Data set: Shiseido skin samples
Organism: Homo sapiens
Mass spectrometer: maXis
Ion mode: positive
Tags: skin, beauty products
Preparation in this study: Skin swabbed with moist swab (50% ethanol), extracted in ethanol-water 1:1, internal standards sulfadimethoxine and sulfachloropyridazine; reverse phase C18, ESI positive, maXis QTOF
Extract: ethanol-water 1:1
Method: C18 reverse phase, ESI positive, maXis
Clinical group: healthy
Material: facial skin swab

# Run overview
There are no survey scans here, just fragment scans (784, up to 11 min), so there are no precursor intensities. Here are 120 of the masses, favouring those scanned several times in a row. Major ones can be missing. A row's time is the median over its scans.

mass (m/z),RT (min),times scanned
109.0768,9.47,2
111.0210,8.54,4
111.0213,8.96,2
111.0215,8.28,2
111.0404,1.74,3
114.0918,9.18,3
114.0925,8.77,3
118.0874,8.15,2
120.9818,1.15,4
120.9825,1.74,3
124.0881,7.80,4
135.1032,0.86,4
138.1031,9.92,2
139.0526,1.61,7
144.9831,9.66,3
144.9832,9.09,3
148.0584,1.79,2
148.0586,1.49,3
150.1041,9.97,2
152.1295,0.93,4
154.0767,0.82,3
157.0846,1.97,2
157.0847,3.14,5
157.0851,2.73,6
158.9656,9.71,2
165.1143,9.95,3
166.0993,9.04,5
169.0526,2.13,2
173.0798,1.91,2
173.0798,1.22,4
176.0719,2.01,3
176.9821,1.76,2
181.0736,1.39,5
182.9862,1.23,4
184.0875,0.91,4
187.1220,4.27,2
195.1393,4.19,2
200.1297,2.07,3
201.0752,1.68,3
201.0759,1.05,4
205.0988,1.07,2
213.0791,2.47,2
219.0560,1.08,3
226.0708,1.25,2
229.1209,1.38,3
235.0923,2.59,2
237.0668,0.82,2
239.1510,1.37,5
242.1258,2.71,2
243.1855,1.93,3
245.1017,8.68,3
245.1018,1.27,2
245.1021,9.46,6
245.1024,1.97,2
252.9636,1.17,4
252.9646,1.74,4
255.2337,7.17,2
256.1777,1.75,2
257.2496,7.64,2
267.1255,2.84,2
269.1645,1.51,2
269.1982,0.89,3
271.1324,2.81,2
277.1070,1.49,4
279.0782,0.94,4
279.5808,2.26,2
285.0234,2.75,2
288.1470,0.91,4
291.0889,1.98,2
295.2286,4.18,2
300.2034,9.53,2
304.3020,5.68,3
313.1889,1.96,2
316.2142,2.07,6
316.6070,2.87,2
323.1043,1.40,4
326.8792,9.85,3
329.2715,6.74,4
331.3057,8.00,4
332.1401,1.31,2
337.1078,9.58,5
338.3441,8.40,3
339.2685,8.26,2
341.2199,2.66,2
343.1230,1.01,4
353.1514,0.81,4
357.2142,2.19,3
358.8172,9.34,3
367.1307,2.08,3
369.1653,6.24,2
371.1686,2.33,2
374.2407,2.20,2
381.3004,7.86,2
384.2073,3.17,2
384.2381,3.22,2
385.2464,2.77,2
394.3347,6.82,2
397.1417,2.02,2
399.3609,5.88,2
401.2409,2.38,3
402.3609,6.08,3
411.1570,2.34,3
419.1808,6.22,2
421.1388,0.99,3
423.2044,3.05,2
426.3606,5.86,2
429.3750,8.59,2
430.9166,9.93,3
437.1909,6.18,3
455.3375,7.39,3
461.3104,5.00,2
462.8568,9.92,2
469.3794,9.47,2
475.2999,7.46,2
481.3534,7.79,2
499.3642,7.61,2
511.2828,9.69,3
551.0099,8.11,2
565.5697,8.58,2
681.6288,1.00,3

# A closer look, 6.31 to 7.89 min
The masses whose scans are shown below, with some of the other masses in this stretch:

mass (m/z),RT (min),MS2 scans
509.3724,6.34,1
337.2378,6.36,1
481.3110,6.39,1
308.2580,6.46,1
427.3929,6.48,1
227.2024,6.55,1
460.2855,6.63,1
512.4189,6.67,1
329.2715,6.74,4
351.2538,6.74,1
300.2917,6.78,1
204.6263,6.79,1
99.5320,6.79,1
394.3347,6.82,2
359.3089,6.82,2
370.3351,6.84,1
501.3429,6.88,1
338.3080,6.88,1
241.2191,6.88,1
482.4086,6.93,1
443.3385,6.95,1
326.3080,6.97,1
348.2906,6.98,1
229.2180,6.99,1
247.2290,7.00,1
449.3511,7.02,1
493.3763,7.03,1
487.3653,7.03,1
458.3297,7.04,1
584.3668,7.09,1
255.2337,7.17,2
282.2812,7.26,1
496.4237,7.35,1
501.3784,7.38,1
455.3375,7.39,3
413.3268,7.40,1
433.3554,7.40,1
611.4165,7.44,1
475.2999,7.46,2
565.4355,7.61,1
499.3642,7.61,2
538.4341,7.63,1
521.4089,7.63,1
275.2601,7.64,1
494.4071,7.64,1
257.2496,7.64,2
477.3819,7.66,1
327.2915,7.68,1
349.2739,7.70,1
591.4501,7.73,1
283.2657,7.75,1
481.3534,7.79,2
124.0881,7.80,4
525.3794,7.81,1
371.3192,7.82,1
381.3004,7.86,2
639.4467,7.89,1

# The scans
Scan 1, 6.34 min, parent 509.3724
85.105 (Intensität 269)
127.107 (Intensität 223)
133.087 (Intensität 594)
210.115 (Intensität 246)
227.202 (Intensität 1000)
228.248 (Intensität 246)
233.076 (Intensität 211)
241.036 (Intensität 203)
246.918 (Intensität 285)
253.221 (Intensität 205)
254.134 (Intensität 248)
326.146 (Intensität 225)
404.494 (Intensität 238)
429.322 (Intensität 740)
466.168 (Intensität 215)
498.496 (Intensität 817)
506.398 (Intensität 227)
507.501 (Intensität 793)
Composition C26H53O9+; not identified further. This scan alone may not settle the call. Some main peaks are unassigned, so the spectrum may be mixed.

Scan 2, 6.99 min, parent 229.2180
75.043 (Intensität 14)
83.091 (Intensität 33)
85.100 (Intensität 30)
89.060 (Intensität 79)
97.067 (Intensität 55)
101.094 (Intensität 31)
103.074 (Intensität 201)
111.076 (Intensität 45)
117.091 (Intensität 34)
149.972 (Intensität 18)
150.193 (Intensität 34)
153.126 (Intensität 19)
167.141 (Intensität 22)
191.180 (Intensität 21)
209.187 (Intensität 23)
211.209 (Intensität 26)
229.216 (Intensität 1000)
Ion C14H29O2+, likely [M+H]+ of C14H28O2; structure open. Class: Fatty Acyls.
Structure candidates for C14H28O2 [M+H]+, most likely first:
- 0.36 Ethyl dodecanoate, CCCCCCCCCCCC(=O)OCC
- 0.11 Myristic acid, CCCCCCCCCCCCCC(=O)O
- 0.05 Methyl tridecanoate, CCCCCCCCCCCCC(=O)OC
- 0.48 none of these
Fragment ions:
- 229.216 = C14H29O2+ precursor
- 117.091 = C6H13O2+
- 103.074 = C5H11O2+
- 97.067 = C6H9O+
- 85.100 = C6H13+
- 75.043 = C3H7O2+

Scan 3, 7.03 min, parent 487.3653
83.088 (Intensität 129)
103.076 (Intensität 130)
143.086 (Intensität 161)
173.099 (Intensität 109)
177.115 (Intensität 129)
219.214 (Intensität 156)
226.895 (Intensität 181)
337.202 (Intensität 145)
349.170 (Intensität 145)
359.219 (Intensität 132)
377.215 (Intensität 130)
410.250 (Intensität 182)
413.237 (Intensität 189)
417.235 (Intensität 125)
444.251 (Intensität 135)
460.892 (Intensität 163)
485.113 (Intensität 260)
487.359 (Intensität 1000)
Best ion formula, uncertain: C25H52NaO7+. Another ion of the same compound would help confirm this. Some main peaks are unassigned, so the spectrum may be mixed.

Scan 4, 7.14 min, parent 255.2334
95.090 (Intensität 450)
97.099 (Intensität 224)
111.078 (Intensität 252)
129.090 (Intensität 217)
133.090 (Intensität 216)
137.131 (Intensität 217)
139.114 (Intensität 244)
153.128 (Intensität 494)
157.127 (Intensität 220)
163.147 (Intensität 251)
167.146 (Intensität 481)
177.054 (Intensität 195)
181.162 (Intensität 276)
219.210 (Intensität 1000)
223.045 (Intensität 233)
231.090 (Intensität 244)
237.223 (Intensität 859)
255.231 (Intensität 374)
Composition C16H31O2+; not identified further. Some main peaks are unassigned, so the spectrum may be mixed.

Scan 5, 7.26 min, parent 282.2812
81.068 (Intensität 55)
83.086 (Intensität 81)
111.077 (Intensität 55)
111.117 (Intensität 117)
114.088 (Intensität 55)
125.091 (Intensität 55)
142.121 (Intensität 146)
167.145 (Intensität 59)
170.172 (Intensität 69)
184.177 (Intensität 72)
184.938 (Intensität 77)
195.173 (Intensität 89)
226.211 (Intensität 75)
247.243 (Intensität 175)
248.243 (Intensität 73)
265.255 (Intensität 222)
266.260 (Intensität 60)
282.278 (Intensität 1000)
Composition C18H36NO+; not identified further.

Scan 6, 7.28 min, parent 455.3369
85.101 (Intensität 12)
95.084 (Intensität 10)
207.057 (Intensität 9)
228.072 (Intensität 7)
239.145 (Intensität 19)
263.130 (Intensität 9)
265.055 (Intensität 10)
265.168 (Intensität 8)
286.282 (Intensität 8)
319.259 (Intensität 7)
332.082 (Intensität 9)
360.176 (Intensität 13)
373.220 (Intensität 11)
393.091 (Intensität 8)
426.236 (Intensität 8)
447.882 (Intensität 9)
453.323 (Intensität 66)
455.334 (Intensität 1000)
Composition C24H48NaO6+; not identified further. Another ion of the same compound would help confirm this.

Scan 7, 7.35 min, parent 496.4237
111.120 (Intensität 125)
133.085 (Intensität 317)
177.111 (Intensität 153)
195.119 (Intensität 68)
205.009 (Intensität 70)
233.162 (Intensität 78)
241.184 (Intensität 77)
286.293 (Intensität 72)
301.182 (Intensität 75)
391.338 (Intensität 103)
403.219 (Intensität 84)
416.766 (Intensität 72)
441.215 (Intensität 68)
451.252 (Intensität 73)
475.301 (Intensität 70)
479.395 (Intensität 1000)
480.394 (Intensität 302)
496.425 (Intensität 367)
Best ion formula, uncertain: C26H58NO7+. This scan alone may not settle the call.
Fragment ions:
- 496.425 = C26H58NO7+ precursor
- 480.394 = C25H54NO7+ loss of CH4
- 479.395 = C26H55O7+ loss of NH3
- 391.338 = C22H47O5+

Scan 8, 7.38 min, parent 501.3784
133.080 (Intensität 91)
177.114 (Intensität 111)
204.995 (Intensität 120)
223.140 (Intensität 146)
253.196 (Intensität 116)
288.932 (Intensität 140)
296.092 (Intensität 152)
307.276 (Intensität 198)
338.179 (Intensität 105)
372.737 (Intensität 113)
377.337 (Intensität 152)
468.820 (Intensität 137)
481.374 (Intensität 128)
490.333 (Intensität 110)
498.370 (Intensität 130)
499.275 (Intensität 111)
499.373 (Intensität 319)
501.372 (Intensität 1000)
Best ion formula, uncertain: C26H54NaO7+. Another ion of the same compound would help confirm this. Some main peaks are unassigned, so the spectrum may be mixed.

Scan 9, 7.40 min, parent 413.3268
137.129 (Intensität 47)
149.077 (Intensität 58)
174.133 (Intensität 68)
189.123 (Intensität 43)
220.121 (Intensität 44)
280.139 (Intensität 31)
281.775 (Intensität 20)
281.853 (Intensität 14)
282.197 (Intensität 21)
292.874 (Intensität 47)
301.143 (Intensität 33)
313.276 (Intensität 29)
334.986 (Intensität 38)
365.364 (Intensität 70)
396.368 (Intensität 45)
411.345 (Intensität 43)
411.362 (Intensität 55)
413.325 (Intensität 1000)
Best ion formula, uncertain: C22H46NaO5+. Another ion of the same compound would help confirm this.

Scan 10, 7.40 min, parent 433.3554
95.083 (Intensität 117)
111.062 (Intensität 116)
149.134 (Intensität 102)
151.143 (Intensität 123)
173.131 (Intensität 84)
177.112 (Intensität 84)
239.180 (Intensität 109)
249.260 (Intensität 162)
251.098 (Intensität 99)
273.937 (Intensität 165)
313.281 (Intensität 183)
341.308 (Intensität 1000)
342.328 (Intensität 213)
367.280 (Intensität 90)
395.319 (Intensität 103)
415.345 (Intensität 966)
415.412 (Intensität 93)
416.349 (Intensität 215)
Best ion formula, uncertain: C24H49O6+.
Structure candidates for C24H48O6 [M+H]+, most likely first:
- 0.38 3-(2,3-Dihydroxypropoxy)-2-hydroxypropyl stearate, CCCCCCCCCCCCCCCCCC(=O)OCC(O)COCC(O)CO
- 0.05 CC(C)CCCCCCCCCCCCCCC(=O)OCC(O)COCC(O)CO
- 0.04 [2-(2,3-dihydroxypropoxy)-3-hydroxypropyl] octadecanoate, CCCCCCCCCCCCCCCCCC(=O)OCC(CO)OCC(O)CO
- 0.53 none of these
Fragment ions:
- 415.345 = C24H47O5+ loss of H2O
- 341.308 = C21H41O3+ loss of C3H8O3
- 173.131 = C13H17+
- 149.134 = C11H17+

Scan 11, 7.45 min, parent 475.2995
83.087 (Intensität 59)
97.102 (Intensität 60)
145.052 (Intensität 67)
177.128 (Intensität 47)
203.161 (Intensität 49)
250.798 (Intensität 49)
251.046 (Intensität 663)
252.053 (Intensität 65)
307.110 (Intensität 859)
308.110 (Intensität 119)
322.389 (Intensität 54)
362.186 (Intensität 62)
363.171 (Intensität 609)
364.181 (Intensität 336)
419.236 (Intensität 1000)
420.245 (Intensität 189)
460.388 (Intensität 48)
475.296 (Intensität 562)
Ion C28H44O4P+, likely [M+H]+ of C28H43O4P; structure open. Class: Organic phosphoric acids and derivatives.
Fragment ions:
- 475.296 = C28H44O4P+ precursor
- 419.236 = C24H36O4P+ loss of C4H8
- 363.171 = C20H28O4P+
- 307.110 = C16H20O4P+
- 251.046 = C12H12O4P+
- 177.128 = C12H17O+
- 97.102 = C7H13+
- 83.087 = C6H11+

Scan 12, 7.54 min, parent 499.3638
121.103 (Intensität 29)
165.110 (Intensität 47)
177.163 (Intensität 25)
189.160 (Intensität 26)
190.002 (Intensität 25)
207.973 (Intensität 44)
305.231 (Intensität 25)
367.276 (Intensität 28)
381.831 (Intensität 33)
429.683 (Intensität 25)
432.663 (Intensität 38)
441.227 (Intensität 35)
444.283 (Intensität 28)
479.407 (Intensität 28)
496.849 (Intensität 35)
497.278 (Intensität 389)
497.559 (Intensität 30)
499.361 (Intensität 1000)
Best ion formula, uncertain: C26H52NaO7+. Another ion of the same compound would help confirm this.

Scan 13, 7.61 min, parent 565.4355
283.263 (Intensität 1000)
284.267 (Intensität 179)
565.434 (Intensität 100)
[M+H]+ of C30H60O9; a weak lead is CCCCCCCCCCCCCCCC(=O)OCCOCCOCCOCCOCCOCCOCCO or something close to it.
Fragment ions:
- 565.434 = C30H61O9+ precursor
- 283.263 = C18H35O2+

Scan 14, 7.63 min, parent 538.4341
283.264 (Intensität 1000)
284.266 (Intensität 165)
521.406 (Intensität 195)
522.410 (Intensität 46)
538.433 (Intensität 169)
Likely CCCCCCCCCCCCCCCC(=O)OCCOCCOCCOCCOCCOCCO or a close isomer (C28H56O8, [M+NH4]+). Class: Fatty Acyls.
Fragment ions:
- 538.433 = C28H60NO8+ precursor
- 521.406 = C28H57O8+ loss of NH3
- 283.264 = C18H35O2+

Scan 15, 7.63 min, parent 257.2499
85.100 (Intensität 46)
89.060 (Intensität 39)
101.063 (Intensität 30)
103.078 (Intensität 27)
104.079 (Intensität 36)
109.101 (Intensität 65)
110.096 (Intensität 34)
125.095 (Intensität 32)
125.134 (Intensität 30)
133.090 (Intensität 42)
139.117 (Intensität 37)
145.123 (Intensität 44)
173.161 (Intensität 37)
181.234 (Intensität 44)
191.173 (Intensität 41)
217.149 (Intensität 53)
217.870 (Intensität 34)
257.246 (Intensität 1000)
Composition C16H33O2+; not identified further. This scan alone may not settle the call.

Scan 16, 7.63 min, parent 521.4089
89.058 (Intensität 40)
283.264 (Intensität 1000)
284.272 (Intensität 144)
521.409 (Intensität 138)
Elutes with scan 14, and the two masses fit one molecule, C28H56O8, as [M+NH4]+ there and [M+H]+ here. [M+H]+ of C28H56O8; a weak lead is CCCCCCCCCCCCCCCC(=O)OCCOCCOCCOCCOCCOCCO or something close to it. Class: Fatty Acyls.
Fragment ions:
- 521.409 = C28H57O8+ precursor
- 283.264 = C18H35O2+

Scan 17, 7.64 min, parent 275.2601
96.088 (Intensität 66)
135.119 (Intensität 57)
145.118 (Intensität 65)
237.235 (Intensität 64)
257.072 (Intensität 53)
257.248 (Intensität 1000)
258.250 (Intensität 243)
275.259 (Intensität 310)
Ion C16H35O3+, likely [M+H]+ of C16H34O3; structure open. This scan alone may not settle the call.
Fragment ions:
- 275.259 = C16H35O3+ precursor
- 257.248 = C16H33O2+ loss of H2O
- 135.119 = C10H15+

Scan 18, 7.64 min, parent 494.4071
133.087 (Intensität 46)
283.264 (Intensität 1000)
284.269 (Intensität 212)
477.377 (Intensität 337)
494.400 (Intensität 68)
Composition C26H56NO7+; not identified further. Some main peaks are unassigned, so the spectrum may be mixed.

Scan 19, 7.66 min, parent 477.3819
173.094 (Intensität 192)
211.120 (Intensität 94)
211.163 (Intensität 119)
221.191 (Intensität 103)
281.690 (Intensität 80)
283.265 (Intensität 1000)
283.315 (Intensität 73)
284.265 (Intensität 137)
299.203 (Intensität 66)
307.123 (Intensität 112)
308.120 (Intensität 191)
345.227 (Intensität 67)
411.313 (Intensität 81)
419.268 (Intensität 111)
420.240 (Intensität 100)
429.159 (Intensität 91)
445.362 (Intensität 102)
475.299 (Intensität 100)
Best ion formula, uncertain: C26H53O7+. Another ion of the same compound would help confirm this.
Fragment ions:
- 411.313 = C24H43O5+
- 283.265 = C18H35O2+
- 221.191 = C15H25O+
- 211.120 = C8H19O6+

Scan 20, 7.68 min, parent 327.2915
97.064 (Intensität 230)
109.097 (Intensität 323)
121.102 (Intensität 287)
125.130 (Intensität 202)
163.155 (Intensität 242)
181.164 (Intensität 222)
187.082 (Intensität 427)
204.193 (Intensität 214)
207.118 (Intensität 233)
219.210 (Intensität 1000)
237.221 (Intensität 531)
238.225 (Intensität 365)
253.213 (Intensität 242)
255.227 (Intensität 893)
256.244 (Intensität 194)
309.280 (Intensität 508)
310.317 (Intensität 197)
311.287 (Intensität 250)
Best ion formula, uncertain: C20H39O3+. This scan alone may not settle the call. Some main peaks are unassigned, so the spectrum may be mixed.

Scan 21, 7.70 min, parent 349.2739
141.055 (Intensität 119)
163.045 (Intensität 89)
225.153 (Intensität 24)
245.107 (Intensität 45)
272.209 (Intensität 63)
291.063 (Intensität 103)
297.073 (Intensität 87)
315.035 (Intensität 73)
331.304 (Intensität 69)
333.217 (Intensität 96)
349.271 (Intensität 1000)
Best ion formula, uncertain: C20H38NaO3+. Another ion of the same compound would help confirm this.

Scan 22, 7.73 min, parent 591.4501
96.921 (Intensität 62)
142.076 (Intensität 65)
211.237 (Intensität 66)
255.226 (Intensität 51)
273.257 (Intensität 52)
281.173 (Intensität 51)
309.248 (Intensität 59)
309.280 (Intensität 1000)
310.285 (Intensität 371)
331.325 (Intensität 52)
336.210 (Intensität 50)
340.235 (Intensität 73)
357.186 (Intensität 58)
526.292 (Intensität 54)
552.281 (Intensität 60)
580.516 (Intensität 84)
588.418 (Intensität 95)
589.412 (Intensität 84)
Ion C32H63O9+, likely [M+H]+ of C32H62O9; structure open. This scan alone may not settle the call.
Structure candidates for C32H62O9 [M+H]+, most likely first:
- 0.13 CCCCCCCCC=CCCCCCCCC(=O)OCCOCCOCCOCCOCCOCCOCCO (in silico)
- 0.87 none of these
Fragment ions:
- 309.280 = C20H37O2+
- 281.173 = C16H25O4+
- 273.257 = C20H33+

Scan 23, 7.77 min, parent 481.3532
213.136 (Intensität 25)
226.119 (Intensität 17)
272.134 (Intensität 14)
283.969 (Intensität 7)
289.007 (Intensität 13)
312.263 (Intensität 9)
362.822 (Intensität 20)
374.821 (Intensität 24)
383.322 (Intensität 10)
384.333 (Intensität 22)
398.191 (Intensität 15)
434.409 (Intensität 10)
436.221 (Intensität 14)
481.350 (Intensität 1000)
Composition C26H50NaO6+; not identified further. Another ion of the same compound would help confirm this.

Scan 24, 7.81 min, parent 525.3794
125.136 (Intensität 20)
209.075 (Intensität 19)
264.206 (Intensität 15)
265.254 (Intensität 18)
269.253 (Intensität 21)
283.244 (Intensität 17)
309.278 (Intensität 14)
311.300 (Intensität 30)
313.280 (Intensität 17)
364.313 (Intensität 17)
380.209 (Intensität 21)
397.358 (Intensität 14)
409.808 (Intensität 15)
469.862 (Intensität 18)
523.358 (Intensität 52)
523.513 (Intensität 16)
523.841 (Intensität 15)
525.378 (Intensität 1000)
Best ion formula, uncertain: C28H54NaO7+. This scan alone may not settle the call.

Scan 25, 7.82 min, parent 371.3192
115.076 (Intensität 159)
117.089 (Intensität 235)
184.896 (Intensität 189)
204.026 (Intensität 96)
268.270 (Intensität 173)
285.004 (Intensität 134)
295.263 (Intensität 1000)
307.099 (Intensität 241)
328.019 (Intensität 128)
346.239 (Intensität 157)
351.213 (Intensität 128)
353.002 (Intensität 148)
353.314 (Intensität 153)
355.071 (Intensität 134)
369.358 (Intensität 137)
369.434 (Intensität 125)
Tentative formulas, best first: C22H43O4+, score 0.08. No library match.

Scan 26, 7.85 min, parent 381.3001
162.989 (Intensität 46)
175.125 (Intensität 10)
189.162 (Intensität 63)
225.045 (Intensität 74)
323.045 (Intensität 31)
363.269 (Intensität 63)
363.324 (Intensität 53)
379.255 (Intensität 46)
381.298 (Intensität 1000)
Best ion formula, uncertain: C21H42NaO4+. Another ion of the same compound would help confirm this.

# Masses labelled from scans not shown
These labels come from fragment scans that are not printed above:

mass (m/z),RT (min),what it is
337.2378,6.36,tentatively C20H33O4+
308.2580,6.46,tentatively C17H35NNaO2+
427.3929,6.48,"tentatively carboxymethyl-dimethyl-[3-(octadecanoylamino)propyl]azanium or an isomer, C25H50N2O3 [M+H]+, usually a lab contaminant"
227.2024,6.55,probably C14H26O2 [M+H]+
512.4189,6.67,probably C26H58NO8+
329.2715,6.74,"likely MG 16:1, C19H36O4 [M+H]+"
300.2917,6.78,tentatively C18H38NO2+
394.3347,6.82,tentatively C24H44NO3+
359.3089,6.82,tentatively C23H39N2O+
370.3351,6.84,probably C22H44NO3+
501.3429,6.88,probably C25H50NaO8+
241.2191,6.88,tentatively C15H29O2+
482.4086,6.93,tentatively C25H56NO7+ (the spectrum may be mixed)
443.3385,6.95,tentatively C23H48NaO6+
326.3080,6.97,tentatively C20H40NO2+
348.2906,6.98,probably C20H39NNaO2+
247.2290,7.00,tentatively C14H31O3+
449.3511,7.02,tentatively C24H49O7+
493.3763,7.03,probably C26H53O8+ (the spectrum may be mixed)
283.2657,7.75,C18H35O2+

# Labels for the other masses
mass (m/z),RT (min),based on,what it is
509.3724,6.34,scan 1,probably C26H53O9+ (the spectrum may be mixed)
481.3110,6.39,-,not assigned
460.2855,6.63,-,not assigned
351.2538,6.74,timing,probably [M+Na]+ of the molecule that gives 329.2715 (likely MG 16:1)
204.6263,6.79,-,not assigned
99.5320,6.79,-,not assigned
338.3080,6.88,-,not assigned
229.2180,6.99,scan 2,probably C14H28O2 [M+H]+
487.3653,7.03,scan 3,tentatively C25H52NaO7+ (the spectrum may be mixed)
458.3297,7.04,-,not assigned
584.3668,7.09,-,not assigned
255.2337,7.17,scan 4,probably C16H31O2+ (the spectrum may be mixed)
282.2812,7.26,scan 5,probably C18H36NO+
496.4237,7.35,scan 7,tentatively C26H58NO7+
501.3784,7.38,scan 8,tentatively C26H54NaO7+ (the spectrum may be mixed)
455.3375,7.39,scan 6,probably C24H48NaO6+
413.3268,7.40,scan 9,tentatively C22H46NaO5+
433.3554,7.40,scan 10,tentatively C24H49O6+
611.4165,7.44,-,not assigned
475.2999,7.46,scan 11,probably C28H43O4P [M+H]+
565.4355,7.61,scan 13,"tentatively CCCCCCCCCCCCCCCC(=O)OCCOCCOCCOCCOCCOCCOCCO or an isomer, C30H60O9 [M+H]+, usually a lab contaminant"
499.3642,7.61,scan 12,tentatively C26H52NaO7+
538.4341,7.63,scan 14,"likely CCCCCCCCCCCCCCCC(=O)OCCOCCOCCOCCOCCOCCO or an isomer, C28H56O8 [M+NH4]+, usually a lab contaminant"
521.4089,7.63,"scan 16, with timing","probably [M+H]+ of the molecule that gives 538.4341 (likely CCCCCCCCCCCCCCCC(=O)OCCOCCOCCOCCOCCOCCO or an isomer), usually a lab contaminant"
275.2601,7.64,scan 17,probably C16H34O3 [M+H]+
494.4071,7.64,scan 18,probably C26H56NO7+ (the spectrum may be mixed)
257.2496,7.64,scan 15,probably C16H33O2+
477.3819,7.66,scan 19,tentatively C26H53O7+
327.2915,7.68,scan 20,tentatively C20H39O3+ (the spectrum may be mixed)
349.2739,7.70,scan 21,tentatively C20H38NaO3+
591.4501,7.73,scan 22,probably C32H62O9 [M+H]+
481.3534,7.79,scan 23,probably C26H50NaO6+
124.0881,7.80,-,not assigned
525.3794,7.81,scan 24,tentatively C28H54NaO7+
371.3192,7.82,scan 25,not assigned
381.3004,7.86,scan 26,tentatively C21H42NaO4+
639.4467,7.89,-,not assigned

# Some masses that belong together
- At 6.74 min, 2 masses probably come from one molecule, likely MG 16:1 (C19H36O4): 329.2715 [M+H]+ and 351.2538 [M+Na]+.
- At 7.63 min, 2 masses probably come from one molecule, likely CCCCCCCCCCCCCCCC(=O)OCCOCCOCCOCCOCCOCCO or an isomer (C28H56O8), usually a lab contaminant: 538.4341 [M+NH4]+ and 521.4089 [M+H]+.